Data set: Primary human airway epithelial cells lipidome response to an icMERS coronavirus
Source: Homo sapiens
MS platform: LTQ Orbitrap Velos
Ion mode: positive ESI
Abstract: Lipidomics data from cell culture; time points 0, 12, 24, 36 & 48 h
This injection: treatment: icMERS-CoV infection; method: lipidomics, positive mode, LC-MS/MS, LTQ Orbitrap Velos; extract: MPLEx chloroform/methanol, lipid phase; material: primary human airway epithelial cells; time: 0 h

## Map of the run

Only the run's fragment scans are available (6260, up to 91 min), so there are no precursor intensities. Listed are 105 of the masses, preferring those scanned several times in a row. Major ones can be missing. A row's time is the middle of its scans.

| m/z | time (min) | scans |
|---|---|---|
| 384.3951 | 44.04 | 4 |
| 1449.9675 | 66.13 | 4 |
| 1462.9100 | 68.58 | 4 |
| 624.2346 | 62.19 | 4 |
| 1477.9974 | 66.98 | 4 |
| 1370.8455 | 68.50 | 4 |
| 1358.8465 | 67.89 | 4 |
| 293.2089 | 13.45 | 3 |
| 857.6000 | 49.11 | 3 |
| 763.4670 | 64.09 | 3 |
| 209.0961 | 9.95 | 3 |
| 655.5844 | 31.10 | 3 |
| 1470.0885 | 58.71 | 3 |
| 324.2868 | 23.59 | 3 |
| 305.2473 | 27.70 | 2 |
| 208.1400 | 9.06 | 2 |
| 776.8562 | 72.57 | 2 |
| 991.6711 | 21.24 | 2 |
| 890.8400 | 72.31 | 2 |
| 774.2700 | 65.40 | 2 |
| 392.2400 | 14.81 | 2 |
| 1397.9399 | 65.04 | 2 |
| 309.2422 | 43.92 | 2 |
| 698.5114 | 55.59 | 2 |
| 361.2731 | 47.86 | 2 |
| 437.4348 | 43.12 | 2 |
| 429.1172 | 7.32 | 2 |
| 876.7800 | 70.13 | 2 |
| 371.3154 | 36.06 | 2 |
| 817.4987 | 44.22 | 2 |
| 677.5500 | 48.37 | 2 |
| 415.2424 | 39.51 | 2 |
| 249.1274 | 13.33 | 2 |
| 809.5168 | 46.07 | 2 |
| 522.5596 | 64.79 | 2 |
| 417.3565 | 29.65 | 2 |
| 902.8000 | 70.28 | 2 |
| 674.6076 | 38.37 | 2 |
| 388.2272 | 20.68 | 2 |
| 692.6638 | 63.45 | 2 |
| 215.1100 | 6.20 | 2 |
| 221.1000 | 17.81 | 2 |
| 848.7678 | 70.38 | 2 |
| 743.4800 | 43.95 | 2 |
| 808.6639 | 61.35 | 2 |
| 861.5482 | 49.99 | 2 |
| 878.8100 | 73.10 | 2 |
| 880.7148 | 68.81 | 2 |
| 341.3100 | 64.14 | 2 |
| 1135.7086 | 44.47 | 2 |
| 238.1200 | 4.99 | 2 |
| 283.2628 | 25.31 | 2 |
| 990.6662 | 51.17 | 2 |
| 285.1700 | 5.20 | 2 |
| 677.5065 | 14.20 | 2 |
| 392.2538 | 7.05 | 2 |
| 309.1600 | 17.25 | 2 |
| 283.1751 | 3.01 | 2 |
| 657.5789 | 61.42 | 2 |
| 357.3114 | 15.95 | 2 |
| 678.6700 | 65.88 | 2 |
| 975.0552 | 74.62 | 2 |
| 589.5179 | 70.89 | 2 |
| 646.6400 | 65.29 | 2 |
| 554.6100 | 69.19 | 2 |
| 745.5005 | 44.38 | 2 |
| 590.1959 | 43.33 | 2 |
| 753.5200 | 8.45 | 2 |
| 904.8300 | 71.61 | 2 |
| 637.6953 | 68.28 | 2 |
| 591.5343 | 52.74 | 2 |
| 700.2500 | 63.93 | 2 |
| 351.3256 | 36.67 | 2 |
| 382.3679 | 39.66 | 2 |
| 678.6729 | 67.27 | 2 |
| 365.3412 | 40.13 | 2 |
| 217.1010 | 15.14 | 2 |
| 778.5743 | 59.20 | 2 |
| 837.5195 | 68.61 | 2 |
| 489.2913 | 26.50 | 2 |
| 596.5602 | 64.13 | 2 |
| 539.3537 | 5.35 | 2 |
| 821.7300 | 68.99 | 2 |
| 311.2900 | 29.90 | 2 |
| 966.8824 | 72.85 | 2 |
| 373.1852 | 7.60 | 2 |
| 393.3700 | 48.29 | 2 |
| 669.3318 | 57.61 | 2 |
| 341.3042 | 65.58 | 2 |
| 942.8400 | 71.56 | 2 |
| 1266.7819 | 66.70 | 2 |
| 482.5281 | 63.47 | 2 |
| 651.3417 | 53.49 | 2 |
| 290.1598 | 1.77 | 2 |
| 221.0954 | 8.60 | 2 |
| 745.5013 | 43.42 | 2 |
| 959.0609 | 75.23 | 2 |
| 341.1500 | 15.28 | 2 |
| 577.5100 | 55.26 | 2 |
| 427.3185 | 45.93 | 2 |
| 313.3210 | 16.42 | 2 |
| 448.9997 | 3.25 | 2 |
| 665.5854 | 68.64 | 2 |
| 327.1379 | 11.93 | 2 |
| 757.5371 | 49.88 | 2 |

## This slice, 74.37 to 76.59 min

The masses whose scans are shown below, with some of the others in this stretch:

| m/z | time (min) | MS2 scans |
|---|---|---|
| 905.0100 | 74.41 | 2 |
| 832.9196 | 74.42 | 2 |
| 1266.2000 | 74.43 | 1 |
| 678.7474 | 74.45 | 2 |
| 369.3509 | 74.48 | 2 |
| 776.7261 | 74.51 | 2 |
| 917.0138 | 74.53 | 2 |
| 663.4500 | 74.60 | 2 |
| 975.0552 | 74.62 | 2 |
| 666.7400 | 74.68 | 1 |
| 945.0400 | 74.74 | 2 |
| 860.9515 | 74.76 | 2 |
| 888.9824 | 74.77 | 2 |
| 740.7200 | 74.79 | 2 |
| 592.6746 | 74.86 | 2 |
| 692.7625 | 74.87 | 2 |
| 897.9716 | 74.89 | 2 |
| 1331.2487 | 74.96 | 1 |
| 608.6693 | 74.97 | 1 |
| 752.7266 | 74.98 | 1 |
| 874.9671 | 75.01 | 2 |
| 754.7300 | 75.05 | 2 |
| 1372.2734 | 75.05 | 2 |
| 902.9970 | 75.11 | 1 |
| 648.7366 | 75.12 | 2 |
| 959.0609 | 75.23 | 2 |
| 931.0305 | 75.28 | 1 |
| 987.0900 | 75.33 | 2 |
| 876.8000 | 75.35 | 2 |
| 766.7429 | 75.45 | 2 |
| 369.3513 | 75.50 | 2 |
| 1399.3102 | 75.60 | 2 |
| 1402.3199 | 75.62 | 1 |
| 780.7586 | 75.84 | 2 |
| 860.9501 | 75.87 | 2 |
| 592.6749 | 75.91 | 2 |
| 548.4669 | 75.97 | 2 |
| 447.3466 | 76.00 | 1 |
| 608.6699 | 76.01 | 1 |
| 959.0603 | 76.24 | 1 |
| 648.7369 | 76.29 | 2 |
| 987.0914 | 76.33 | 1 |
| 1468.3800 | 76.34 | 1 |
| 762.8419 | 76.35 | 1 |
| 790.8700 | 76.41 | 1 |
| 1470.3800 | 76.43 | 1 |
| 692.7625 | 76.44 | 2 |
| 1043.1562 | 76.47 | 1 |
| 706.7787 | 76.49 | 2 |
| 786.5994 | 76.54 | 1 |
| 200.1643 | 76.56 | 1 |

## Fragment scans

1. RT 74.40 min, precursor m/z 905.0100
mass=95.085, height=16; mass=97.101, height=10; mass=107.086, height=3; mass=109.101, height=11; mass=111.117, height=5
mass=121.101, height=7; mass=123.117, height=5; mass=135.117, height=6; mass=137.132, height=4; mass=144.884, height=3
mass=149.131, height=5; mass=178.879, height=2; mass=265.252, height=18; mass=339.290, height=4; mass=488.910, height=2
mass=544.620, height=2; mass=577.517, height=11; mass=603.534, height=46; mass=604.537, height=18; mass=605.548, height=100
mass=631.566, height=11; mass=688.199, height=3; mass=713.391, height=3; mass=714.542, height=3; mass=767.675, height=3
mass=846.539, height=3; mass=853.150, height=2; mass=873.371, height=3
Small ions: 135.117 C10H15+, 121.101 C9H13+, 109.101 C8H13+, 97.101 C7H13+, 95.085 C7H11+. Formula: undetermined. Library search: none.

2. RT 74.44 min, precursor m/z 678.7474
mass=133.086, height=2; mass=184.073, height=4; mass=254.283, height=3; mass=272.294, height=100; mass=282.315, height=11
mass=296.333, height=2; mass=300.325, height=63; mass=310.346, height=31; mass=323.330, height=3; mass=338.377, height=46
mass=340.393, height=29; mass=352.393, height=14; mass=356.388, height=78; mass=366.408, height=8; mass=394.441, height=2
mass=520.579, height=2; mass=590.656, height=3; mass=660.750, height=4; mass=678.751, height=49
Ranked ion formulas (unconfirmed): C46H96NO+, score 0.46. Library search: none.

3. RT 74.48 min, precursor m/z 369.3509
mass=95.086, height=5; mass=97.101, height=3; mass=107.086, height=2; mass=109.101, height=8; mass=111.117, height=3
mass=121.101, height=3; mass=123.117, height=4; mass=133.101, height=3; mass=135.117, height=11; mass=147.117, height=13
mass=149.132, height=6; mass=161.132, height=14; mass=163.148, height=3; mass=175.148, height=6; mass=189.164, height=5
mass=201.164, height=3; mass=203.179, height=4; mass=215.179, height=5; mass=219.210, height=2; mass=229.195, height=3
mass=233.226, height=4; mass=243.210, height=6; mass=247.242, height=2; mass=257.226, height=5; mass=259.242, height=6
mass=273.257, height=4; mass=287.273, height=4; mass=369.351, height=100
Composition C27H45+; not identified further. Likely class: Steroids and steroid derivatives.
Peak formulas, by exact mass:
- 95.086 = C7H11+
- 97.101 = C7H13+
- 107.086 = C8H11+
- 109.101 = C8H13+
- 111.117 = C8H15+
- 121.101 = C9H13+
- 123.117 = C9H15+
- 133.101 = C10H13+
- 135.117 = C10H15+
- 147.117 = C11H15+
- 149.132 = C11H17+
- 161.132 = C12H17+
- 163.148 = C12H19+
- 175.148 = C13H19+
- 189.164 = C14H21+
- 201.164 = C15H21+
- 203.179 = C15H23+
- 215.179 = C16H23+
- 219.210 = C16H27+
- 229.195 = C17H25+
- 233.226 = C17H29+
- 243.210 = C18H27+
- 247.242 = C18H31+
- 257.226 = C19H29+
- 259.242 = C19H31+
- 273.257 = C20H33+ loss of C7H12
- 287.273 = C21H35+ loss of C6H10
- 369.351 = precursor

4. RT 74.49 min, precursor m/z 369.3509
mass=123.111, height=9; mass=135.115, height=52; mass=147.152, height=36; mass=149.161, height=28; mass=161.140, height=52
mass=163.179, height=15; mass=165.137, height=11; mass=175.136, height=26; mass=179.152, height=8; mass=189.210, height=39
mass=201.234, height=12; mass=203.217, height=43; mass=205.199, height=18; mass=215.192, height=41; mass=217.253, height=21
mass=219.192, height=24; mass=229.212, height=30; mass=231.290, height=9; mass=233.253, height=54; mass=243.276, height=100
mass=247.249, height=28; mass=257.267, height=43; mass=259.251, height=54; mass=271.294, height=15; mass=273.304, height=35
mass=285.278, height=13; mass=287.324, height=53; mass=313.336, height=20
Composition C27H45+; not identified further. This scan alone may not settle the call. Much of the strong signal is not assigned to this ion.

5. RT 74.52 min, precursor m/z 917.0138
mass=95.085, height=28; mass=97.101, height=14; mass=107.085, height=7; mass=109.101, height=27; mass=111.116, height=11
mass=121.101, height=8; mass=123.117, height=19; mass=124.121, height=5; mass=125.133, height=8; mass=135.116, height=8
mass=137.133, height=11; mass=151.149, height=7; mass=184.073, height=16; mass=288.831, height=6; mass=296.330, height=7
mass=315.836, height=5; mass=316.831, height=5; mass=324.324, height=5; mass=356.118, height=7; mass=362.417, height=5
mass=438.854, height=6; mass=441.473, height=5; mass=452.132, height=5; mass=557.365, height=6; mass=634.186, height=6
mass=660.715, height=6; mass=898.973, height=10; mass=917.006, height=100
Small ions: 151.149 C11H19+, 137.133 C10H17+, 125.133 C9H17+, 123.117 C9H15+, 121.101 C9H13+, 111.116 C8H15+, 109.101 C8H13+, 107.085 C8H11+, 97.101 C7H13+, 95.085 C7H11+. Formula: undetermined. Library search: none.

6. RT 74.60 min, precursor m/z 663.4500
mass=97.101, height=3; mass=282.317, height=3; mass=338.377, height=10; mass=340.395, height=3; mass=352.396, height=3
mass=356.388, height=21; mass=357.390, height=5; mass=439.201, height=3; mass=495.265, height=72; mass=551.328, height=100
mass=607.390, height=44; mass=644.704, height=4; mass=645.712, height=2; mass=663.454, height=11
[M+H]+ of C42H63O4P; best candidate, uncertain: Tris(2,4-di-tert-butylphenyl)phosphate, CC(C)(C)c1ccc(OP(=O)(Oc2ccc(C(C)(C)C)cc2C(C)(C)C)Oc2ccc(C(C)(C)C)cc2C(C)(C)C)c(C(C)(C)C)c1.
Peak formulas, by exact mass:
- 495.265 = C30H40O4P+
- 551.328 = C34H48O4P+
- 607.390 = C38H56O4P+ loss of C4H8
- 663.454 = precursor
Possible structures for C42H63O4P [M+H]+ (probability):
- Tris(2,4-di-tert-butylphenyl)phosphate, CC(C)(C)c1ccc(OP(=O)(Oc2ccc(C(C)(C)C)cc2C(C)(C)C)Oc2ccc(C(C)(C)C)cc2C(C)(C)C)c(C(C)(C)C)c1 (0.65)
- other (0.35)

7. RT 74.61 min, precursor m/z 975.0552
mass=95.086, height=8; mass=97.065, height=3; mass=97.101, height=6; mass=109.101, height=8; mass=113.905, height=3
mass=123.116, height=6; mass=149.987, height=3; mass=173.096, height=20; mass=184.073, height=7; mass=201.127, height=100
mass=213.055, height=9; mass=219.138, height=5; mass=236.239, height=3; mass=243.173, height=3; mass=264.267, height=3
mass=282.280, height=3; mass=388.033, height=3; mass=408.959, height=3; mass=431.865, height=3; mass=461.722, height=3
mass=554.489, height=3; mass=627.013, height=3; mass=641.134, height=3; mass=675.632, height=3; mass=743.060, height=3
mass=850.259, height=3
Small ions: 123.116 C9H15+, 109.101 C8H13+, 97.101 C7H13+, 95.086 C7H11+. Formula: undetermined. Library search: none.

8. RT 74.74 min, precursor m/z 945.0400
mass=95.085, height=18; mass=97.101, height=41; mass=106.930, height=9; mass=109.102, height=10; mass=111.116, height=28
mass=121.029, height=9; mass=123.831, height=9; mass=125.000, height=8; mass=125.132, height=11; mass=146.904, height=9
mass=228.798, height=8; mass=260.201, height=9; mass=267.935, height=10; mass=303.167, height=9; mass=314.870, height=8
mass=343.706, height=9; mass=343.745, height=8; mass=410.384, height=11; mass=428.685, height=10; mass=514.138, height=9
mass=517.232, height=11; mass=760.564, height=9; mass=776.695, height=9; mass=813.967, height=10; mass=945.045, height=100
Small ions: 125.132 C9H17+, 111.116 C8H15+, 109.102 C8H13+, 97.101 C7H13+, 95.085 C7H11+. Formula: undetermined. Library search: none.

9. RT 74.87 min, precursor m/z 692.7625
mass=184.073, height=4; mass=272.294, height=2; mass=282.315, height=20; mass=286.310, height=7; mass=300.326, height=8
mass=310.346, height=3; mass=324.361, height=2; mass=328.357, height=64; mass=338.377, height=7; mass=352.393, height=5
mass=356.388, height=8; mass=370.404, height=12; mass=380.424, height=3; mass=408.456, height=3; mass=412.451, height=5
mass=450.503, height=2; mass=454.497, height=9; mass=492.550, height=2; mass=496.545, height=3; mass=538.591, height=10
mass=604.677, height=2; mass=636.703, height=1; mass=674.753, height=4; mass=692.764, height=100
Ranked ion formulas (unconfirmed): C47H98NO+, score 0.54. Under C47H98NO+: fragments: 674.753 C47H96N+, 538.591 C36H76NO+, 454.497 C30H64NO+, 412.451 C27H58NO+, 380.424 C26H54N+, 370.404 C24H52NO+, 356.388 C23H50NO+, 352.393 C24H50N+, 338.377 C23H48N+, 328.357 C21H46NO+, 310.346 C21H44N+, 300.326 C19H42NO+, 286.310 C18H40NO+, 282.315 C19H40N+. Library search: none.

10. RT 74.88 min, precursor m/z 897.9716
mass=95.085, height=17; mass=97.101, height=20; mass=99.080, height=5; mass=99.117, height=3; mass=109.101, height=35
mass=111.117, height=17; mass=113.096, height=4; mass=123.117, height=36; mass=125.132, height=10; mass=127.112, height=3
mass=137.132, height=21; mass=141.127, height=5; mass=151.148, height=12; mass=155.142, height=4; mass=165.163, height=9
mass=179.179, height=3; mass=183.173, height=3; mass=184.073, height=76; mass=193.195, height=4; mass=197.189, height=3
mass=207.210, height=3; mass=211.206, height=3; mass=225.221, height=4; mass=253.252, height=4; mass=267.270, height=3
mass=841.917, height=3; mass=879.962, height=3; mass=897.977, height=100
Small ions: 165.163 C12H21+, 151.148 C11H19+, 137.132 C10H17+, 125.132 C9H17+, 123.117 C9H15+, 111.117 C8H15+, 109.101 C8H13+, 97.101 C7H13+, 95.085 C7H11+. Formula: undetermined. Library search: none.

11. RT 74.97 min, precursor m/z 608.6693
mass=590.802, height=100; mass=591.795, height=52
Best ion formula, uncertain: C41H86NO+. This scan alone may not settle the call.

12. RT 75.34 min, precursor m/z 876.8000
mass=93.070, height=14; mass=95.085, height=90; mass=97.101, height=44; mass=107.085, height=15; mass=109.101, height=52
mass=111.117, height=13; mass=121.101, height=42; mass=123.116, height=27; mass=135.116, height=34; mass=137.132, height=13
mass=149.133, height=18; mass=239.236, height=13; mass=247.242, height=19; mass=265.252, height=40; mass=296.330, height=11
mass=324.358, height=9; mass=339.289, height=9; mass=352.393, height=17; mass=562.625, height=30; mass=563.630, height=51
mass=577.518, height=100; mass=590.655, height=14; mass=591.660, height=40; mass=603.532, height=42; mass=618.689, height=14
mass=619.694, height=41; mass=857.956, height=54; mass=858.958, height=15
Composition C55H106NO6+; not identified further. Likely class: Glycerolipids.
Peak formulas, by exact mass:
- 93.070 = C7H9+
- 95.085 = C7H11+
- 97.101 = C7H13+
- 107.085 = C8H11+
- 109.101 = C8H13+
- 111.117 = C8H15+
- 121.101 = C9H13+
- 123.116 = C9H15+
- 135.116 = C10H15+
- 137.132 = C10H17+
- 149.133 = C11H17+
- 239.236 = C16H31O+
- 247.242 = C18H31+
- 265.252 = C18H33O+
- 296.330 = C20H42N+
- 339.289 = C21H39O3+
- 352.393 = C24H50N+
- 562.625 = C39H80N+
- 577.518 = C37H69O4+
- 590.655 = C41H84N+
- 603.532 = C39H71O4+
- 618.689 = C43H88N+

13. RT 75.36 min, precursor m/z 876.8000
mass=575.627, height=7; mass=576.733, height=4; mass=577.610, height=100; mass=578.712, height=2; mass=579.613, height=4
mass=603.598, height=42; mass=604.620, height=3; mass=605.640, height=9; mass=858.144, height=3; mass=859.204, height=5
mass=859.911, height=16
Composition C55H106NO6+; not identified further. This scan alone may not settle the call.

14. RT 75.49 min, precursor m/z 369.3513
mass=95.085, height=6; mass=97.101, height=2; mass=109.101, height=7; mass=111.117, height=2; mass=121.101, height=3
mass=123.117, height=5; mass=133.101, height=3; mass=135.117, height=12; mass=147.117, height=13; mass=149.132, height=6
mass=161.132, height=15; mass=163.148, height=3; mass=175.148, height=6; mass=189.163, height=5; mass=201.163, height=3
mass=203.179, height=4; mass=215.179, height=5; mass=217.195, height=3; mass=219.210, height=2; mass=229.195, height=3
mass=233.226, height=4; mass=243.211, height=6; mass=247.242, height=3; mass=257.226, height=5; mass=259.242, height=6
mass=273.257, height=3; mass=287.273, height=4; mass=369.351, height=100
Composition C27H45+; not identified further. Likely class: Steroids and steroid derivatives.
Peak formulas, by exact mass:
- 95.085 = C7H11+
- 97.101 = C7H13+
- 109.101 = C8H13+
- 111.117 = C8H15+
- 121.101 = C9H13+
- 123.117 = C9H15+
- 133.101 = C10H13+
- 135.117 = C10H15+
- 147.117 = C11H15+
- 149.132 = C11H17+
- 161.132 = C12H17+
- 163.148 = C12H19+
- 175.148 = C13H19+
- 189.163 = C14H21+
- 201.163 = C15H21+
- 203.179 = C15H23+
- 215.179 = C16H23+
- 217.195 = C16H25+
- 219.210 = C16H27+
- 229.195 = C17H25+
- 233.226 = C17H29+
- 243.211 = C18H27+
- 247.242 = C18H31+
- 257.226 = C19H29+
- 259.242 = C19H31+
- 273.257 = C20H33+ loss of C7H12
- 287.273 = C21H35+ loss of C6H10
- 369.351 = precursor

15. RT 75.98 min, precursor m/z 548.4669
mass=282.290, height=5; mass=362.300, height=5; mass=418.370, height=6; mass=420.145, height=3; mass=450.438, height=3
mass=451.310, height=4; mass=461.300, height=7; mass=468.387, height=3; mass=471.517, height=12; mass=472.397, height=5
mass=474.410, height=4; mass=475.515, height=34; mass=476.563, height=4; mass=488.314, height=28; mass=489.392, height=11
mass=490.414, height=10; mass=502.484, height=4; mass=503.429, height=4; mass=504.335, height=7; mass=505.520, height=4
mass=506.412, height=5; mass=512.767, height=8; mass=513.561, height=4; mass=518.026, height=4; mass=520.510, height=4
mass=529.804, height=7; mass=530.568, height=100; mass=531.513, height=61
Composition C34H62NO4+; not identified further. This scan alone may not settle the call. Much of the strong signal is not assigned to this ion.

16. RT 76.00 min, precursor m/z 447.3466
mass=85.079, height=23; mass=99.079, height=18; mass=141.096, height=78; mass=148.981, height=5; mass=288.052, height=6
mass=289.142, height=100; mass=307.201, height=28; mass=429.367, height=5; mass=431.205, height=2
Best ion formula, uncertain: C28H47O4+. Much of the strong signal is not assigned to this ion.

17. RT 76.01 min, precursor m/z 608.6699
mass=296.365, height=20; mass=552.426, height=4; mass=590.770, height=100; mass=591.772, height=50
Best ion formula, uncertain: C41H86NO+.

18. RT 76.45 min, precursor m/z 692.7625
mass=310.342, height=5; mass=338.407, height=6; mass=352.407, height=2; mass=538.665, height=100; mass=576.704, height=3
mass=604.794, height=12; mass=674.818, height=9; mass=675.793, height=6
Reads as inorganic or metal-containing ion.

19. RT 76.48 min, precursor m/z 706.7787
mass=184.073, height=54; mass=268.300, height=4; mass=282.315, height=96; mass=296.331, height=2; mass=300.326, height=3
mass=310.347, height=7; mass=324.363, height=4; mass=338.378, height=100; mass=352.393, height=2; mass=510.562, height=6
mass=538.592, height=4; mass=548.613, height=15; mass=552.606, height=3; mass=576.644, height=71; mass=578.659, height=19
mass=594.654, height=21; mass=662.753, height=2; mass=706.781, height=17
Ranked ion formulas (unconfirmed): C48H100NO+, score 0.37. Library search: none.

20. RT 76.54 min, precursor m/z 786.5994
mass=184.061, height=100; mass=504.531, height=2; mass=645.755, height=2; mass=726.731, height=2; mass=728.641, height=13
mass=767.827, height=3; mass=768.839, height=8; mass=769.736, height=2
Best ion formula, uncertain: C44H85NO8P+. This scan alone may not settle the call.
Peak formulas, by exact mass:
- 184.061 = C8H10NO4+

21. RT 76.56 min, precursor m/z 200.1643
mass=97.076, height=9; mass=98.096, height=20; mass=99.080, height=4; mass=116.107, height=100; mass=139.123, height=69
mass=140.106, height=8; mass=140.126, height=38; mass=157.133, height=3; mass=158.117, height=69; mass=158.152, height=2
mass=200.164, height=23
Likely formula C11H21NO2 ([M+H]+, ion C11H22NO2+).
Peak formulas, by exact mass:
- 98.096 = C6H12N+
- 116.107 = C6H14NO+ loss of C5H8O
- 140.106 = C8H14NO+ loss of C3H8O
- 158.117 = C8H16NO2+ loss of C3H6
- 200.164 = precursor

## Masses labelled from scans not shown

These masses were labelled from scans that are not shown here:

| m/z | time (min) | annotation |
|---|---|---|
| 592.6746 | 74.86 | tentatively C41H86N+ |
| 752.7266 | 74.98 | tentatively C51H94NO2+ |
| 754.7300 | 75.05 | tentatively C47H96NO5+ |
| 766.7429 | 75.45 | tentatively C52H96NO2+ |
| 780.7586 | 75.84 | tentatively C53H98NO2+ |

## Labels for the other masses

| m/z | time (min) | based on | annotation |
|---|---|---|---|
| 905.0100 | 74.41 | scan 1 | unassigned |
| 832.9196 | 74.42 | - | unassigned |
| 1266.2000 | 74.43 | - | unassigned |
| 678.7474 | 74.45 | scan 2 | unassigned |
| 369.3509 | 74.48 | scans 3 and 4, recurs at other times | C27H45+ (perhaps background, or a peak's tail) |
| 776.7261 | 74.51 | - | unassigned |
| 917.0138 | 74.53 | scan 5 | unassigned |
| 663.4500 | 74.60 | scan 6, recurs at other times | tentatively Tris(2,4-di-tert-butylphenyl)phosphate, C42H63O4P [M+H]+, usually a lab contaminant (perhaps background, or a peak's tail) |
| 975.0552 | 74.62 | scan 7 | unassigned |
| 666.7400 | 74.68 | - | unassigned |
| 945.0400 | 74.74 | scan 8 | unassigned |
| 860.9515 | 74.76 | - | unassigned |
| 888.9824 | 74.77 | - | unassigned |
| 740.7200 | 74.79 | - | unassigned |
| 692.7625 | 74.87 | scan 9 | unassigned |
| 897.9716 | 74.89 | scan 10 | unassigned |
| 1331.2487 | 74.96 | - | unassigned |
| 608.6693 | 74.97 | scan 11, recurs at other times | tentatively C41H86NO+ (perhaps background, or a peak's tail) |
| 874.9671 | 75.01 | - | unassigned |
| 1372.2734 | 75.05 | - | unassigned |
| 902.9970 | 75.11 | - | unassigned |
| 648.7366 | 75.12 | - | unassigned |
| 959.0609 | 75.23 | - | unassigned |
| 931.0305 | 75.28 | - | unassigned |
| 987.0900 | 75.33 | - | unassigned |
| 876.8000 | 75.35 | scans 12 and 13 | C55H106NO6+ |
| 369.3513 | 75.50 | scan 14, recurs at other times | C27H45+ (perhaps background, or a peak's tail) |
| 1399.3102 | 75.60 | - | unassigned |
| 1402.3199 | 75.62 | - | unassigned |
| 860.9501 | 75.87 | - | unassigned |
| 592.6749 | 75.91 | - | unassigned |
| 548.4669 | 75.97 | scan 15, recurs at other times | probably C34H62NO4+ (the spectrum may be mixed) (perhaps background, or a peak's tail) |
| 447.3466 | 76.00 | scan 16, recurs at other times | tentatively C28H47O4+ (the spectrum may be mixed) (perhaps background, or a peak's tail) |
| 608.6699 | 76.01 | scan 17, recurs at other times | tentatively C41H86NO+ (perhaps background, or a peak's tail) |
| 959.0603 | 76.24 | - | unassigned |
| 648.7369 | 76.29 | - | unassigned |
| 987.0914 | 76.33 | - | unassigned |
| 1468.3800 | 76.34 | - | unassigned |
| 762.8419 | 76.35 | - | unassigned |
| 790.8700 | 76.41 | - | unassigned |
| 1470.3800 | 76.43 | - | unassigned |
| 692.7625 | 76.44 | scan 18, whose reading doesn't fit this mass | unassigned |
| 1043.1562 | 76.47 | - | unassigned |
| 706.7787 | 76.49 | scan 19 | unassigned |
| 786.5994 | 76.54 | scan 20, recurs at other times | tentatively C44H85NO8P+ (perhaps background, or a peak's tail) |
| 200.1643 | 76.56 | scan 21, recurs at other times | probably C11H21NO2 [M+H]+ (perhaps background, or a peak's tail) |